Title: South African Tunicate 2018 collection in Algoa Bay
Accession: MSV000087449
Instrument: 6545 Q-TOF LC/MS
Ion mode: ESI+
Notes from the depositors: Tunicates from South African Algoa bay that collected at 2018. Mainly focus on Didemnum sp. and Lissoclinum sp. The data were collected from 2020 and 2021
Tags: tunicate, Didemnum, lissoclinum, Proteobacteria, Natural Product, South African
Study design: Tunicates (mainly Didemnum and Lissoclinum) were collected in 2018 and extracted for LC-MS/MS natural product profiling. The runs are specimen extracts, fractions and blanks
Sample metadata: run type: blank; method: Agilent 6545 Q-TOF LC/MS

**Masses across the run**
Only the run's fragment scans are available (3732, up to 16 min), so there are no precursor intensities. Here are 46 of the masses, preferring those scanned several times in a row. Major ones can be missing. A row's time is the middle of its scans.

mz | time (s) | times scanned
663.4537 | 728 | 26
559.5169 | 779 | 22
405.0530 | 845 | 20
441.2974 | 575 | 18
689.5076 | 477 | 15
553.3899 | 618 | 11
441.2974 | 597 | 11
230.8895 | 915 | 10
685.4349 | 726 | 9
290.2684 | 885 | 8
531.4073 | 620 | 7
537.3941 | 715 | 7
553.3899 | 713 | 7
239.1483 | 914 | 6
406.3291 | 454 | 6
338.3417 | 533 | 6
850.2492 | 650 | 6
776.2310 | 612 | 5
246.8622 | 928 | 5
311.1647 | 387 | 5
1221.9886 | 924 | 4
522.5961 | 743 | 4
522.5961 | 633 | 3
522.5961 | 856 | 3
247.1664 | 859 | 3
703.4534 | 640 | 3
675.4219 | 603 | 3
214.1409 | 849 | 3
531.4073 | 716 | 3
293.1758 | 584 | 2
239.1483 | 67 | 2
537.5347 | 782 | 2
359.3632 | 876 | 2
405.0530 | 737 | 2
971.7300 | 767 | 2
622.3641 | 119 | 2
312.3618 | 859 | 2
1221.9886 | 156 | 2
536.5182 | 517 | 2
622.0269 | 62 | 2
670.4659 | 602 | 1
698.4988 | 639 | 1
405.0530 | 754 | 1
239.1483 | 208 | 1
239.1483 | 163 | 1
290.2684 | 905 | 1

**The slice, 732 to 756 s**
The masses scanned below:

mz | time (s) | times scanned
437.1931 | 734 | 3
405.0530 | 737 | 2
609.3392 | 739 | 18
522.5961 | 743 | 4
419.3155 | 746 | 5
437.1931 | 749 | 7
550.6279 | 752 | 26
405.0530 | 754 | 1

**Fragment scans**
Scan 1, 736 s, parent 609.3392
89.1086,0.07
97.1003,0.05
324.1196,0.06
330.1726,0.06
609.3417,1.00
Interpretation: Tentative composition C32H45N6O6+. A better scan would help confirm this. (p = 0.70).
Peaks:
609.3417 = C32H45N6O6+ (precursor)
324.1196 = C14H18N3O6+
97.1003 = C7H13+

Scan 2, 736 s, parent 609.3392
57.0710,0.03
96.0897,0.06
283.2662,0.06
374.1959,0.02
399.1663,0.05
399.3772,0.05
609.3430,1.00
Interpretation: Tentative composition C32H45N6O6+. A better scan would help confirm this.

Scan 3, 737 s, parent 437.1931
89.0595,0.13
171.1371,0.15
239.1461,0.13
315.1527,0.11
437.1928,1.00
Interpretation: Tentative composition C24H30NaO6+. (p = 0.82). Class: Prenol lipids. A better scan would help confirm this.
Peaks:
437.1928 = C24H30NaO6+ (precursor)
171.1371 = C10H19O2+
Structure candidates for C24H30O6 [M+Na]+, most likely first:
Eplerenone, COC(=O)C1CC2=CC(=O)CCC2(C)C23OC2CC2(C)C(CCC24CCC(=O)O4)C13 (14%)
none of these (86%)

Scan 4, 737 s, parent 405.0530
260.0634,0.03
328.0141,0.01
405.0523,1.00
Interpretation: Tentative composition C24H18ClS2+. A better scan would help confirm this.

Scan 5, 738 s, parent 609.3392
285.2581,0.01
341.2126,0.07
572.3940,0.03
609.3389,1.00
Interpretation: Tentative composition C32H45N6O6+. A better scan would help confirm this. (p = 0.70).
Peaks:
609.3389 = C32H45N6O6+ (precursor)
285.2581 = C21H33+

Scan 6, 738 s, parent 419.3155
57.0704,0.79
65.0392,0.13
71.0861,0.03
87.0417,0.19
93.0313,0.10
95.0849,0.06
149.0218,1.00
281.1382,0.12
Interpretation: Composition C26H43O4+; not identified further. A better scan would help confirm this. Some main peaks are unassigned, so the spectrum may be mixed.

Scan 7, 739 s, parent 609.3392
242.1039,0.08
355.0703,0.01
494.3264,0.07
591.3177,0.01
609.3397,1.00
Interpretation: Tentative composition C32H45N6O6+. A better scan would help confirm this. (p = 0.70).
Peaks:
609.3397 = C32H45N6O6+ (precursor)
242.1039 = C12H12N5O+

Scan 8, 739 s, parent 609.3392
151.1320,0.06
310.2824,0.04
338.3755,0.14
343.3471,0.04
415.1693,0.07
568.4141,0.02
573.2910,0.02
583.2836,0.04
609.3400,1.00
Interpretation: Tentative composition C32H45N6O6+. A better scan would help confirm this.

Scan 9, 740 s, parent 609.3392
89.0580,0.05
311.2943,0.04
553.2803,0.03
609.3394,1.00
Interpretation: Composition C34H50NaO8+; not identified further. This ion alone may not settle the call.

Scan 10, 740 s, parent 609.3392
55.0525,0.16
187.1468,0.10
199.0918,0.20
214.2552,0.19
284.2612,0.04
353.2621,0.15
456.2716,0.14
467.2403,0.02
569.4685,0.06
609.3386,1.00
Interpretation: Tentative composition C32H45N6O6+. A better scan would help confirm this.

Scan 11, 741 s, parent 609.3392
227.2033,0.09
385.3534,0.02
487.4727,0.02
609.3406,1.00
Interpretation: Tentative composition C32H45N6O6+. A better scan would help confirm this.

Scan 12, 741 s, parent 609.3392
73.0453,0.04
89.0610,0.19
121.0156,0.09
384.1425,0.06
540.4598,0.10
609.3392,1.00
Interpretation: Composition C34H50NaO8+; not identified further. This ion alone may not settle the call.

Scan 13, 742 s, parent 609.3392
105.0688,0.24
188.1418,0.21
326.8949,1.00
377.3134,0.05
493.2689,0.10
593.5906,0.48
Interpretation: Tentative composition C32H45N6O6+. A better scan would help confirm this. Some main peaks are unassigned, so the spectrum may be mixed.

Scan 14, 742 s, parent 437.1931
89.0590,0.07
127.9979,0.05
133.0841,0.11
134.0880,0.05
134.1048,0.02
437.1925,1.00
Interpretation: Tentative composition C24H30NaO6+. A better scan would help confirm this.

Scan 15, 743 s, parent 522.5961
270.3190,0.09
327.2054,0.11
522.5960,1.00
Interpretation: Composition C36H76N+; not identified further. A better scan would help confirm this.

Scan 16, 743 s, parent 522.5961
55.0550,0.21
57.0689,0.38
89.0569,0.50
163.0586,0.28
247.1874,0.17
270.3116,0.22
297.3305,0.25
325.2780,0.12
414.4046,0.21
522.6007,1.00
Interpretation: By mass alone: 57.0689 C4H9+, 55.0550 C4H7+.

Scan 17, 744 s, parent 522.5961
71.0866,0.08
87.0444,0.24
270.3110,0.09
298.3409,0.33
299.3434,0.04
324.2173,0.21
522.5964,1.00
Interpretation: Tentative composition C36H76N+.

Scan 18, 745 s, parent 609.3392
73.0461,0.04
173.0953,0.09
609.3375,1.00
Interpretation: Tentative composition C32H45N6O6+. A better scan would help confirm this. (p = 0.67).
Peaks:
609.3375 = C32H45N6O6+ (precursor)
173.0953 = C12H13O+

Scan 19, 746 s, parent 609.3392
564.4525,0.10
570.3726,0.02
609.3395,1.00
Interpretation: Tentative composition C32H45N6O6+. A better scan would help confirm this.

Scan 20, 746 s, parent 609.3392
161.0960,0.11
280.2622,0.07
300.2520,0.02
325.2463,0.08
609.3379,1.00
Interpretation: Tentative composition C34H50NaO8+. This ion alone may not settle the call.

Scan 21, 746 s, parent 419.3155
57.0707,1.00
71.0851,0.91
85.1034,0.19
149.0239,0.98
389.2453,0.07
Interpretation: Ranked ion formulas (unconfirmed): C26H43O4+, score 0.77. If right, neutral C26H42O4, [M+H]+. Assuming C26H43O4+: peaks explained: 149.0239 C8H5O3+, 71.0851 C5H11+, 57.0707 C4H9+. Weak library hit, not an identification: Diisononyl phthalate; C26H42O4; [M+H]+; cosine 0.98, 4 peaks.

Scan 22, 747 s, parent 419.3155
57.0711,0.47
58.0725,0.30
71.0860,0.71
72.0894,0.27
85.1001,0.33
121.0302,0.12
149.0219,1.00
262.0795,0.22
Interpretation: Composition C26H43O4+; not identified further. A better scan would help confirm this.

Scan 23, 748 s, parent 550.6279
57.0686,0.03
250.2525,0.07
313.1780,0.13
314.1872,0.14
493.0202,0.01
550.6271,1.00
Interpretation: Tentative composition C38H80N+.

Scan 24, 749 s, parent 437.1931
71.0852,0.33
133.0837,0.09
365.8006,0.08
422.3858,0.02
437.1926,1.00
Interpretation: Tentative composition C24H30NaO6+. (p = 0.72).
Peaks:
437.1926 = C24H30NaO6+ (precursor)
71.0852 = C5H11+

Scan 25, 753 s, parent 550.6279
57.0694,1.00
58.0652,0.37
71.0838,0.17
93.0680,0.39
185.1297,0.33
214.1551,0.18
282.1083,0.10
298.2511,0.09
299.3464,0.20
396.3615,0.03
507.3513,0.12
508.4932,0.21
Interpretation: Tentative composition C38H80N+.

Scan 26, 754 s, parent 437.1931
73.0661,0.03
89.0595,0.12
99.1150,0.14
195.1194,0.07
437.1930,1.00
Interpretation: Tentative composition C24H30NaO6+. A better scan would help confirm this.

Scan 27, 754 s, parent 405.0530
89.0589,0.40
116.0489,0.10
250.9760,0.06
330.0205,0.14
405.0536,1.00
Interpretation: Tentative composition C24H18ClS2+. A better scan would help confirm this.

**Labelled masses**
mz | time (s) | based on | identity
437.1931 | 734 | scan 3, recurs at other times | tentatively C24H30NaO6+ (perhaps background, or a peak's tail)
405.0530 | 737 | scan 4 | tentatively C24H18ClS2+
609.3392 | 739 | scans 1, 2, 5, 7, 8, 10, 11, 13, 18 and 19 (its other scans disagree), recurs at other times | tentatively C32H45N6O6+ (perhaps background, or a peak's tail)
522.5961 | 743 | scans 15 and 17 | probably C36H76N+
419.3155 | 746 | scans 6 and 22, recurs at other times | probably C26H43O4+ (the spectrum may be mixed) (perhaps background, or a peak's tail)
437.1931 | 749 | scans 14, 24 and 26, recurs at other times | tentatively C24H30NaO6+ (perhaps background, or a peak's tail)
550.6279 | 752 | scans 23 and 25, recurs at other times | tentatively C38H80N+ (perhaps background, or a peak's tail)
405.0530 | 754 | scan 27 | tentatively C24H18ClS2+